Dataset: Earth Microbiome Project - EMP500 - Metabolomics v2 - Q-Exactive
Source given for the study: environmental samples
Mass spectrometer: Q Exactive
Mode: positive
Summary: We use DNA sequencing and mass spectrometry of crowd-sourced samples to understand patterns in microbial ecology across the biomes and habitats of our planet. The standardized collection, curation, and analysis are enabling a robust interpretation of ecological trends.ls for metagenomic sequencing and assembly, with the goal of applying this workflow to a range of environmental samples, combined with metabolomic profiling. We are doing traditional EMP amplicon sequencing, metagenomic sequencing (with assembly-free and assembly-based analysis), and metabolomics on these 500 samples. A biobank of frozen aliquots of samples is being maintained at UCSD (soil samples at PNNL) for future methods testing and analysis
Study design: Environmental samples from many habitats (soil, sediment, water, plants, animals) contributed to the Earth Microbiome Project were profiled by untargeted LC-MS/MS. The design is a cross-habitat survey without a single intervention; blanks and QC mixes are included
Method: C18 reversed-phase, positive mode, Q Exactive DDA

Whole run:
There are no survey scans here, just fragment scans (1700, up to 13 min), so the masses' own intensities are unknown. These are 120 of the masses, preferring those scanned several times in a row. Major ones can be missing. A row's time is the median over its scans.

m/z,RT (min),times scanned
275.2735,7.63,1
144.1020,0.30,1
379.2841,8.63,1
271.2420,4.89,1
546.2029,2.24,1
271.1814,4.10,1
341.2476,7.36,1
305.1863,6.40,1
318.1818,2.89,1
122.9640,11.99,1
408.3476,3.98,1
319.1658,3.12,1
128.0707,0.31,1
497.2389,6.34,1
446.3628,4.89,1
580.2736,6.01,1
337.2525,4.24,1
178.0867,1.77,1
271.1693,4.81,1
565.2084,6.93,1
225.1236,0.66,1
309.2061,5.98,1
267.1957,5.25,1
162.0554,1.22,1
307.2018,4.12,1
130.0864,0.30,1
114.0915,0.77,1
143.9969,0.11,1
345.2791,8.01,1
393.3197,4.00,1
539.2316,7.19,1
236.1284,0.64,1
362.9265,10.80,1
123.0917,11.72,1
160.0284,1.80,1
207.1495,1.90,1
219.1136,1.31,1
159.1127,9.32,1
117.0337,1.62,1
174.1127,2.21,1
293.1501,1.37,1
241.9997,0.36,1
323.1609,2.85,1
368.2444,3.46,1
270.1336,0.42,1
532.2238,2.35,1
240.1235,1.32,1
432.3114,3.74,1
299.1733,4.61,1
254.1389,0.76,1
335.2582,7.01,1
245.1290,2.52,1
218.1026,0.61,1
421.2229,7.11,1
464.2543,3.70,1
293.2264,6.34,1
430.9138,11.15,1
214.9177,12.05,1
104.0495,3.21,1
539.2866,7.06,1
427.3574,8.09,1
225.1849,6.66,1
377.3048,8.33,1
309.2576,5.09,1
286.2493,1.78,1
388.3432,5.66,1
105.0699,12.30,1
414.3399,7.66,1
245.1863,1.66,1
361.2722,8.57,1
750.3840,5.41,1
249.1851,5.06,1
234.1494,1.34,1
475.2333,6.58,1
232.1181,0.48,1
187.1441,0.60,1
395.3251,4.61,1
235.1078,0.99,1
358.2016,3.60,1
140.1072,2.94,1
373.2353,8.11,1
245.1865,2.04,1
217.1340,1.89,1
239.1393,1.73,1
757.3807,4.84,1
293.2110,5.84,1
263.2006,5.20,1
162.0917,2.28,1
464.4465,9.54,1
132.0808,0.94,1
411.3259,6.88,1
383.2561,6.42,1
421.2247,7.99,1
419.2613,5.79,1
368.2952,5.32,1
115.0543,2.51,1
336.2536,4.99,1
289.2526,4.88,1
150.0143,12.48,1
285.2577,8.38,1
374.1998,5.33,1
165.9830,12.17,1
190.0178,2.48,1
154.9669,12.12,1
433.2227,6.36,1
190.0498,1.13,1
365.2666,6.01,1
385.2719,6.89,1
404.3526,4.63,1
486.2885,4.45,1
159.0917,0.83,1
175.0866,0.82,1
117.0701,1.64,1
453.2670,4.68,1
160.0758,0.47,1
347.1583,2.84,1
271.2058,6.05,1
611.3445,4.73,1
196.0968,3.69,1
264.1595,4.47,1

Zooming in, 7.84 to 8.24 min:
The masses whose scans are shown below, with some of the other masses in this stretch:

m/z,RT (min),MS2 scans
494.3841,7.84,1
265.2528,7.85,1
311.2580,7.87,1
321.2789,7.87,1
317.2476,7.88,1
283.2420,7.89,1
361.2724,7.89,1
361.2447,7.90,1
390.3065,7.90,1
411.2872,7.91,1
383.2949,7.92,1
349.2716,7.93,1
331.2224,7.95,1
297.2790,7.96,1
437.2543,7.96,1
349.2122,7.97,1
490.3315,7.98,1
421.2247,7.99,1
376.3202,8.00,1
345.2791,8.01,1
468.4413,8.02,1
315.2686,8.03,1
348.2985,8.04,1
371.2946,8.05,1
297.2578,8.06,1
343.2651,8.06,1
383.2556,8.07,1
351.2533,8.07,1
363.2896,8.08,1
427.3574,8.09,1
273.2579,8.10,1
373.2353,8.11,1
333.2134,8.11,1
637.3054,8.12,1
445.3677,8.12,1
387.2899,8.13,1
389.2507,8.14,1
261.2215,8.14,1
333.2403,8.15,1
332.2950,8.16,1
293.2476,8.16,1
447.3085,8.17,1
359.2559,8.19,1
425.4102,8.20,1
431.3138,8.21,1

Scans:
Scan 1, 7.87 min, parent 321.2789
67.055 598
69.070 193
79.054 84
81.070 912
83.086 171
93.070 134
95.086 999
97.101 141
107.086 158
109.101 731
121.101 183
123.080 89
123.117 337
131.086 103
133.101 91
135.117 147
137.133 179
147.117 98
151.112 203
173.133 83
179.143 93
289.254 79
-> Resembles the [M+H]+ spectrum of FA 18:3 methyl ester (m/z 293.2475); the precursor differs by +C2H4. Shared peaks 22, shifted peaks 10. Formula C21H36O2, [M+H]+. Suggests C2H4 more (chain two carbons longer, or two methyls). The link is tentative.
Peak formulas, by exact mass:
67.055: C5H7+
69.070: C5H9+
79.054: C6H7+
81.070: C6H9+
83.086: C6H11+
93.070: C7H9+
95.086: C7H11+
97.101: C7H13+
107.086: C8H11+
109.101: C8H13+
123.080: C8H11O+
123.117: C9H15+
131.086: C10H11+
133.101: C10H13+
135.117: C10H15+
137.133: C10H17+
147.117: C11H15+
151.112: C10H15O+
173.133: C13H17+
179.143: C12H19O+
289.254: C20H33O+ (CH4O lost)

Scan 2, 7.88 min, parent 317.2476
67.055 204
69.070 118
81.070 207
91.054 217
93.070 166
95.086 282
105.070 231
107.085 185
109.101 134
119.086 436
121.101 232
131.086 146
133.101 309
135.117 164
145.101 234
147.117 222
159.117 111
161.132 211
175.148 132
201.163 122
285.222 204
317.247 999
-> Tentatively the lipid FA 20:5 methyl ester (C21H32O2, [M+H]+).
Peak formulas, by exact mass:
67.055: C5H7+
69.070: C5H9+
81.070: C6H9+
91.054: C7H7+
93.070: C7H9+
95.086: C7H11+
105.070: C8H9+
107.085: C8H11+
109.101: C8H13+
119.086: C9H11+
131.086: C10H11+
133.101: C10H13+
135.117: C10H15+
145.101: C11H13+
147.117: C11H15+
159.117: C12H15+
161.132: C12H17+
175.148: C13H19+
201.163: C15H21+
285.222: C20H29O+ (CH4O lost)
317.247: C21H33O2+ (precursor)

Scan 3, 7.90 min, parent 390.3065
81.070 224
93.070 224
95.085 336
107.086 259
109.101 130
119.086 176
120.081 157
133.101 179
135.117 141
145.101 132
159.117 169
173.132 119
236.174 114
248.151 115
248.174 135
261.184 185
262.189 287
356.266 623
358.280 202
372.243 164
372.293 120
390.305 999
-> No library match. No confident formula. Mass differences fit CH4O to 358.280. By mass alone: 173.132 C13H17+, 159.117 C12H15+, 135.117 C10H15+, 133.101 C10H13+, 120.081 C8H10N+, 119.086 C9H11+, 109.101 C8H13+, 107.086 C8H11+, 95.085 C7H11+, 93.070 C7H9+, 81.070 C6H9+.

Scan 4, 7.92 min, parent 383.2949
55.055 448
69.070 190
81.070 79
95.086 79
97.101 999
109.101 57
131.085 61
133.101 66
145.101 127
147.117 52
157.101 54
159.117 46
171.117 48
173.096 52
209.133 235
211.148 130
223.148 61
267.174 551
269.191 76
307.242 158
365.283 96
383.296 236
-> Composition C26H39O2+; not identified further.
Peak formulas, by exact mass:
55.055: C4H7+
69.070: C5H9+
81.070: C6H9+
95.086: C7H11+
97.101: C7H13+
109.101: C8H13+
131.085: C10H11+
133.101: C10H13+
145.101: C11H13+
147.117: C11H15+
157.101: C12H13+
159.117: C12H15+
171.117: C13H15+
173.096: C12H13O+
209.133: C16H17+
211.148: C16H19+
223.148: C17H19+
267.174: C19H23O+
269.191: C19H25O+
307.242: C23H31+ (C3H8O2 lost)
383.296: C26H39O2+ (precursor)

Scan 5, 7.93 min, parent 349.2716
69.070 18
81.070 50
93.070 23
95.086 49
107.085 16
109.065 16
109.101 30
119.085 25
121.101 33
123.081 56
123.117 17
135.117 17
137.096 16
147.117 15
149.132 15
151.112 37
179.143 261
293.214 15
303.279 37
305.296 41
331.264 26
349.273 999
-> Likely formula C20H38O3 ([M+Na]+, ion C20H38NaO3+). Another ion of the same compound would help confirm this.
Peak formulas, by exact mass:
69.070: C5H9+
81.070: C6H9+
93.070: C7H9+
95.086: C7H11+
107.085: C8H11+
109.065: C7H9O+
109.101: C8H13+
119.085: C9H11+
123.081: C8H11O+
123.117: C9H15+
135.117: C10H15+
137.096: C9H13O+
147.117: C11H15+
149.132: C11H17+
151.112: C10H15O+
179.143: C12H19O+
349.273: C20H38NaO3+ (precursor)

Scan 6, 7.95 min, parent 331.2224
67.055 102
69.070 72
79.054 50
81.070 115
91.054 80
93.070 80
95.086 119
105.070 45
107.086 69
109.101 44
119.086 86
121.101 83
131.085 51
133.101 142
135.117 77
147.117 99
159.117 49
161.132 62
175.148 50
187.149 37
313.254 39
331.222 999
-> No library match. Tentative formulas, best first: C16H31N2O5+, score 0.40. By mass alone: 161.132 C12H17+, 159.117 C12H15+, 147.117 C11H15+, 135.117 C10H15+, 131.085 C10H11+, 119.086 C9H11+, 109.101 C8H13+, 107.086 C8H11+, 105.070 C8H9+, 95.086 C7H11+, 93.070 C7H9+, 91.054 C7H7+, 81.070 C6H9+, 79.054 C6H7+, 69.070 C5H9+, 67.055 C5H7+.

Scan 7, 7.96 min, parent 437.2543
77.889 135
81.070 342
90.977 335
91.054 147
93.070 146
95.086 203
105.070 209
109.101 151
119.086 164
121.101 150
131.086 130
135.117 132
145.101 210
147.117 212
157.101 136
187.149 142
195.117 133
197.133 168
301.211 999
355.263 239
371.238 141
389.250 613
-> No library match. No confident formula. Mass differences fit CH4S to 389.250. By mass alone: 157.101 C12H13+, 147.117 C11H15+, 145.101 C11H13+, 135.117 C10H15+, 131.086 C10H11+, 119.086 C9H11+, 109.101 C8H13+, 105.070 C8H9+, 95.086 C7H11+, 93.070 C7H9+, 91.054 C7H7+, 81.070 C6H9+.

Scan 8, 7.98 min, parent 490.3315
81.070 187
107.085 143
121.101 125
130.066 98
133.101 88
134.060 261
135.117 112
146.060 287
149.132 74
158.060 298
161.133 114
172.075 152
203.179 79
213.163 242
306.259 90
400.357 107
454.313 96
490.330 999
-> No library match. No confident formula. By mass alone: 161.133 C12H17+, 149.132 C11H17+, 135.117 C10H15+, 133.101 C10H13+, 81.070 C6H9+.

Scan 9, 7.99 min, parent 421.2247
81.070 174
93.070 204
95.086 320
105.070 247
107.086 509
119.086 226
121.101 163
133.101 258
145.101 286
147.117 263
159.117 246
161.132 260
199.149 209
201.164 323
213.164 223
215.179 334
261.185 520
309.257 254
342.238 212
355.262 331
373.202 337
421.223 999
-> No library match. No confident formula. By mass alone: 161.132 C12H17+, 159.117 C12H15+, 147.117 C11H15+, 145.101 C11H13+, 133.101 C10H13+, 119.086 C9H11+, 107.086 C8H11+, 105.070 C8H9+, 95.086 C7H11+, 93.070 C7H9+, 81.070 C6H9+.

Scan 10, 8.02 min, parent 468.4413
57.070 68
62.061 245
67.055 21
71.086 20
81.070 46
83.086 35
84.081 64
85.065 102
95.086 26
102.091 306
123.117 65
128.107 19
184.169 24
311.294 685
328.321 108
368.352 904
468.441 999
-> [M+H]+ of C29H57NO3; probably CCCCCCCCCCCCCCCCCC(=O)OCCN1C(C)(C)CC(O)CC1(C)C or a near isomer. Likely class: Fatty Acyls.
Peak formulas, by exact mass:
57.070: C4H9+
62.061: C2H8NO+
81.070: C6H9+
84.081: C5H10N+
85.065: C5H9O+
102.091: C5H12NO+
123.117: C9H15+
311.294: C20H39O2+
328.321: C20H42NO2+
368.352: C23H46NO2+
468.441: C29H58NO3+ (precursor)

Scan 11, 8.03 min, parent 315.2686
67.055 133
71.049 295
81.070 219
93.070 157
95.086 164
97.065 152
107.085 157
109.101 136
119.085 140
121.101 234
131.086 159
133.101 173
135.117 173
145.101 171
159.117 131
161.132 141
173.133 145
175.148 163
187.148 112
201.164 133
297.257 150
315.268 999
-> Composition C22H35O+; not identified further.
Peak formulas, by exact mass:
67.055: C5H7+
71.049: C4H7O+
81.070: C6H9+
93.070: C7H9+
95.086: C7H11+
97.065: C6H9O+
107.085: C8H11+
109.101: C8H13+
119.085: C9H11+
131.086: C10H11+
133.101: C10H13+
135.117: C10H15+
145.101: C11H13+
159.117: C12H15+
161.132: C12H17+
173.133: C13H17+
175.148: C13H19+
187.148: C14H19+
201.164: C15H21+
297.257: C22H33+ (H2O lost)
315.268: C22H35O+ (precursor)
Chance of each structure:
Ganaxolone, CC(=O)C1CCC2C3CCC4CC(C)(O)CCC4(C)C3CCC12C as [M+H-H2O]+, p=0.22
CC(=O)C1CCC2C3CC=C4CC(C)CCC4(C)C3CCC12C as [M+H]+, p=0.19
CC(=O)C1CCC2C1(C)CCC1C3(C)CCC(O)CC3CCC12C as [M+H-H2O]+, p=0.07
CC=C1CCC2C3CCC4CC(C)(O)CCC4(C)C3CC(O)C12C as [M+H-H2O]+, p=0.07
CC(CO)C1CCC2C3CC=C4CC(O)CCC4(C)C3CCC12C as [M+H-H2O]+, p=0.07
not listed, p=0.38

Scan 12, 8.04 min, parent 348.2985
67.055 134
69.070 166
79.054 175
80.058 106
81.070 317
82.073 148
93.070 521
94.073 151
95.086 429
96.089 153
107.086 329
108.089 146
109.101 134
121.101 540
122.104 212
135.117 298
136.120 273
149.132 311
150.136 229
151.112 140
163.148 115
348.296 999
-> Best ion formula, uncertain: C23H39O2+. The selected precursor is its M+1 isotope peak.

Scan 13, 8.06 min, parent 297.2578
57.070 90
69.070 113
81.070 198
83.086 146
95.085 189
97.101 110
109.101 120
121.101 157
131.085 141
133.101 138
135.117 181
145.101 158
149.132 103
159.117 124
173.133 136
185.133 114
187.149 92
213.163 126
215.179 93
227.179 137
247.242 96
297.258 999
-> Composition C22H33+; not identified further. Possibly formed in the source.
Peak formulas, by exact mass:
57.070: C4H9+
69.070: C5H9+
81.070: C6H9+
83.086: C6H11+
95.085: C7H11+
97.101: C7H13+
109.101: C8H13+
131.085: C10H11+
133.101: C10H13+
135.117: C10H15+
145.101: C11H13+
149.132: C11H17+
159.117: C12H15+
173.133: C13H17+
185.133: C14H17+
187.149: C14H19+
213.163: C16H21+ (C6H12 lost)
215.179: C16H23+ (C6H10 lost)
227.179: C17H23+ (C5H10 lost)
247.242: C18H31+ (C4H2 lost)
297.258: C22H33+ (precursor)

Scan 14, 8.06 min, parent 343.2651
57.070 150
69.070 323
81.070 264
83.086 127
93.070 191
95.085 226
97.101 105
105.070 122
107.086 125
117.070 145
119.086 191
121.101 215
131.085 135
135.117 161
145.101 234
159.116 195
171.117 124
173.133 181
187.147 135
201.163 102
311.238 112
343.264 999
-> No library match. No confident formula. Mass differences fit CH4O to 311.238. By mass alone: 173.133 C13H17+, 171.117 C13H15+, 145.101 C11H13+, 135.117 C10H15+, 131.085 C10H11+, 119.086 C9H11+, 117.070 C9H9+, 107.086 C8H11+, 105.070 C8H9+, 97.101 C7H13+, 95.085 C7H11+, 93.070 C7H9+, 83.086 C6H11+, 81.070 C6H9+, 69.070 C5H9+, 57.070 C4H9+.

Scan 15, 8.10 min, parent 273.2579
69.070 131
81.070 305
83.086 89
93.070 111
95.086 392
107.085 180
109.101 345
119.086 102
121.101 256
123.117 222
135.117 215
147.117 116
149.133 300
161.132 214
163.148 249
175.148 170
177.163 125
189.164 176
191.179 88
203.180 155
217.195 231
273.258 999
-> Composition C20H33+; not identified further.
Peak formulas, by exact mass:
69.070: C5H9+
81.070: C6H9+
83.086: C6H11+
93.070: C7H9+
95.086: C7H11+
107.085: C8H11+
109.101: C8H13+
119.086: C9H11+
123.117: C9H15+
135.117: C10H15+
147.117: C11H15+
149.133: C11H17+
161.132: C12H17+
163.148: C12H19+
175.148: C13H19+ (C7H14 lost)
177.163: C13H21+ (C7H12 lost)
189.164: C14H21+ (C6H12 lost)
191.179: C14H23+ (C6H10 lost)
203.180: C15H23+ (C5H10 lost)
217.195: C16H25+ (C4H8 lost)
273.258: C20H33+ (precursor)

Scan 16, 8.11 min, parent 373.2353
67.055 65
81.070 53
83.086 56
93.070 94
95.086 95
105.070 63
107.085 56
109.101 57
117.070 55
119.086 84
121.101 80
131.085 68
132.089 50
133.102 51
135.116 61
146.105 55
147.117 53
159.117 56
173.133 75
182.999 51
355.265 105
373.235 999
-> Likely formula C21H34O4 ([M+Na]+, ion C21H34NaO4+). Another ion of the same compound would help confirm this.
Peak formulas, by exact mass:
67.055: C5H7+
81.070: C6H9+
83.086: C6H11+
93.070: C7H9+
95.086: C7H11+
105.070: C8H9+
107.085: C8H11+
109.101: C8H13+
117.070: C9H9+
119.086: C9H11+
131.085: C10H11+
133.102: C10H13+
135.116: C10H15+
147.117: C11H15+
159.117: C12H15+
173.133: C13H17+
373.235: C21H34NaO4+ (precursor)

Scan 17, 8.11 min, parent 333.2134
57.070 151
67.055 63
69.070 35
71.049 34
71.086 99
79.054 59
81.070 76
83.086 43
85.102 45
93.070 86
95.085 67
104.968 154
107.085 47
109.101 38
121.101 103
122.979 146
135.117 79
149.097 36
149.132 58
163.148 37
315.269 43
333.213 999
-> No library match. No confident formula. By mass alone: 163.148 C12H19+, 149.132 C11H17+, 149.097 C10H13O+, 135.117 C10H15+, 109.101 C8H13+, 107.085 C8H11+, 95.085 C7H11+, 93.070 C7H9+, 85.102 C6H13+, 83.086 C6H11+, 81.070 C6H9+, 79.054 C6H7+, 71.086 C5H11+, 71.049 C4H7O+, 69.070 C5H9+, 67.055 C5H7+.

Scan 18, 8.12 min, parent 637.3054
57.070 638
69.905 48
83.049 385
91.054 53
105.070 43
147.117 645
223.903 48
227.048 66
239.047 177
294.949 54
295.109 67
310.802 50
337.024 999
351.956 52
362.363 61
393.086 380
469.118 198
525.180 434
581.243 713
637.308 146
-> Tentatively CC(C)(C)c1ccc(OP2(=O)OCC3(CO2)COP(=O)(Oc2ccc(C(C)(C)C)cc2C(C)(C)C)OC3)c(C(C)(C)C)c1 (C33H50O8P2, [M+H]+).
Peak formulas, by exact mass:
57.070: C4H9+
83.049: C5H7O+
91.054: C7H7+
105.070: C8H9+
147.117: C11H15+
239.047: C11H12O4P+
295.109: C15H20O4P+
337.024: C11H15O8P2+
393.086: C15H23O8P2+
469.118: C21H27O8P2+
525.180: C25H35O8P2+
581.243: C29H43O8P2+ (C4H8 lost)
637.308: C33H51O8P2+ (precursor)
Chance of each structure for C33H50O8P2 [M+H]+:
CC(C)(C)c1ccc(OP2(=O)OCC3(CO2)COP(=O)(Oc2ccc(C(C)(C)C)cc2C(C)(C)C)OC3)c(C(C)(C)C)c1, p=0.64
not listed, p=0.36

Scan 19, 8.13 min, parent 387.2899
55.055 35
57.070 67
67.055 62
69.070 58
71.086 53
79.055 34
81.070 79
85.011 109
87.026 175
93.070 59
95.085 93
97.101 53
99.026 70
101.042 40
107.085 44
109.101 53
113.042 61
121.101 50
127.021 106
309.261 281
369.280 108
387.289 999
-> Composition C25H39O3+; not identified further. This scan alone may not settle the call.
Peak formulas, by exact mass:
55.055: C4H7+
57.070: C4H9+
67.055: C5H7+
69.070: C5H9+
71.086: C5H11+
79.055: C6H7+
81.070: C6H9+
93.070: C7H9+
95.085: C7H11+
97.101: C7H13+
107.085: C8H11+
109.101: C8H13+
369.280: C25H37O2+ (H2O lost)
387.289: C25H39O3+ (precursor)

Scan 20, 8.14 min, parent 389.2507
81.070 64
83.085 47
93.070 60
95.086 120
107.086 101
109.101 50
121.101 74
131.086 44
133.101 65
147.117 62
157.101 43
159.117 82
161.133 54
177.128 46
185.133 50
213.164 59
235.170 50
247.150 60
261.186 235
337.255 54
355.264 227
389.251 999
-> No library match. No confident formula. Mass differences fit H2S to 355.264. By mass alone: 159.117 C12H15+, 157.101 C12H13+, 147.117 C11H15+, 133.101 C10H13+, 131.086 C10H11+, 109.101 C8H13+, 107.086 C8H11+, 95.086 C7H11+, 93.070 C7H9+, 83.085 C6H11+, 81.070 C6H9+.

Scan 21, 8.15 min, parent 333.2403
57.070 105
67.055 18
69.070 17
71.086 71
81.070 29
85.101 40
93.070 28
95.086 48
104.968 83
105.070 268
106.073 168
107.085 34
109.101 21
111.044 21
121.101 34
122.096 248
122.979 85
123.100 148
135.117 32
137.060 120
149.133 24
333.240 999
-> Composition C19H34NaO3+; not identified further. Another ion of the same compound would help confirm this.
Peak formulas, by exact mass:
57.070: C4H9+
67.055: C5H7+
69.070: C5H9+
71.086: C5H11+
81.070: C6H9+
85.101: C6H13+
93.070: C7H9+
95.086: C7H11+
105.070: C8H9+
107.085: C8H11+
109.101: C8H13+
111.044: C6H7O2+
135.117: C10H15+
137.060: C8H9O2+
149.133: C11H17+
333.240: C19H34NaO3+ (precursor)

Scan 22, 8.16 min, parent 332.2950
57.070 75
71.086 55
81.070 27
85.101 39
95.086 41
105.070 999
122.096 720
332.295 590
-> Likely formula C22H37NO ([M+H]+, ion C22H38NO+). Likely class: Fatty Acyls.
Peak formulas, by exact mass:
57.070: C4H9+
71.086: C5H11+
95.086: C7H11+
105.070: C8H9+
122.096: C8H12N+
332.295: C22H38NO+ (precursor)

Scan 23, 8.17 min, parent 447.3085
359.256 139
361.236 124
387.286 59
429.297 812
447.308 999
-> Best ion formula, uncertain: C25H44NaO5+.
Peak formulas, by exact mass:
359.256: C21H36NaO3+ (C4H8O2 lost)
361.236: C20H34NaO4+ (C5H10O lost)
387.286: C23H40NaO3+ (C2H4O2 lost)
429.297: C25H42NaO4+ (H2O lost)
447.308: C25H44NaO5+ (precursor)

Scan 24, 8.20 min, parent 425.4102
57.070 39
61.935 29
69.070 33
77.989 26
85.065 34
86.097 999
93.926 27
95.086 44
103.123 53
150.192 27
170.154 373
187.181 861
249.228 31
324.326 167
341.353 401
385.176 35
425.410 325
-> Likely formula C26H52N2O2 ([M+H]+, ion C26H53N2O2+). Likely class: Fatty Acyls.
Peak formulas, by exact mass:
86.097: C5H12N+
95.086: C7H11+
103.123: C5H15N2+
170.154: C10H20NO+
187.181: C10H23N2O+
324.326: C21H42NO+
341.353: C21H45N2O+ (C5H8O lost)
425.410: C26H53N2O2+ (precursor)

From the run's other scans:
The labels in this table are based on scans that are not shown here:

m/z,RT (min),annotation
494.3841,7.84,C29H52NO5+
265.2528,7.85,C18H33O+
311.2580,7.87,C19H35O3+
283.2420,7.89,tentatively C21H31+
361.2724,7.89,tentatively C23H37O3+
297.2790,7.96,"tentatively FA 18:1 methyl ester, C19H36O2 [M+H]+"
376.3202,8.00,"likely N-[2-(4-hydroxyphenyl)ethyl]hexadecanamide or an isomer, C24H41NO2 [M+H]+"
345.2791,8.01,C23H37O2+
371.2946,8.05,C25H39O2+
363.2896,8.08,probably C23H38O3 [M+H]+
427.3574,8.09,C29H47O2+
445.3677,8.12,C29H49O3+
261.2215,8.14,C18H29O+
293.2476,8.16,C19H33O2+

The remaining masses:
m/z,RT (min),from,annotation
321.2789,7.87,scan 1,probably C21H36O2 [M+H]+
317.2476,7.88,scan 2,"tentatively FA 20:5 methyl ester, C21H32O2 [M+H]+"
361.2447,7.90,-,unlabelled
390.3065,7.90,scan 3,unlabelled
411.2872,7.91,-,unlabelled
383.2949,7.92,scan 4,C26H39O2+
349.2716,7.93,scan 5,probably C20H38O3 [M+Na]+
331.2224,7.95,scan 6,unlabelled
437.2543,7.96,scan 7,unlabelled
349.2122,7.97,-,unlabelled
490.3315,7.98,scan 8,unlabelled
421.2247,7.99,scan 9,unlabelled
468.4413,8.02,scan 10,"likely CCCCCCCCCCCCCCCCCC(=O)OCCN1C(C)(C)CC(O)CC1(C)C or an isomer, C29H57NO3 [M+H]+, usually a lab contaminant"
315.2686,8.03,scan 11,C22H35O+
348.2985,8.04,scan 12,perhaps an isotope peak of C23H39O2+
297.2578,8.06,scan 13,probably C22H33+
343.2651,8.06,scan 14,unlabelled
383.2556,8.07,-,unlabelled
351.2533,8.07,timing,probably [M+H]+ of the molecule that gives 373.2353 (C21H34O4)
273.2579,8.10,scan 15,C20H33+
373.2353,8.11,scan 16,probably C21H34O4 [M+Na]+
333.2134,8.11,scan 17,unlabelled
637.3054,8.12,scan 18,"tentatively CC(C)(C)c1ccc(OP2(=O)OCC3(CO2)COP(=O)(Oc2ccc(C(C)(C)C)cc2C(C)(C)C)OC3)c(C(C)(C)C)c1, C33H50O8P2 [M+H]+, usually a lab contaminant"
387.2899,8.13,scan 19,probably C25H39O3+
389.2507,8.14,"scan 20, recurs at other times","unlabelled (perhaps background, or a peak's tail)"
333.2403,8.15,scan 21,probably C19H34NaO3+
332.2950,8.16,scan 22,probably C22H37NO [M+H]+
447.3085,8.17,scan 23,tentatively C25H44NaO5+
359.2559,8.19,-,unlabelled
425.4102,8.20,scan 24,probably C26H52N2O2 [M+H]+
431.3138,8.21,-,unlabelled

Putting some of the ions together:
- At 8.11 min, 2 masses probably come from one molecule, C21H34O4: 373.2353 [M+Na]+ and 351.2533 [M+H]+.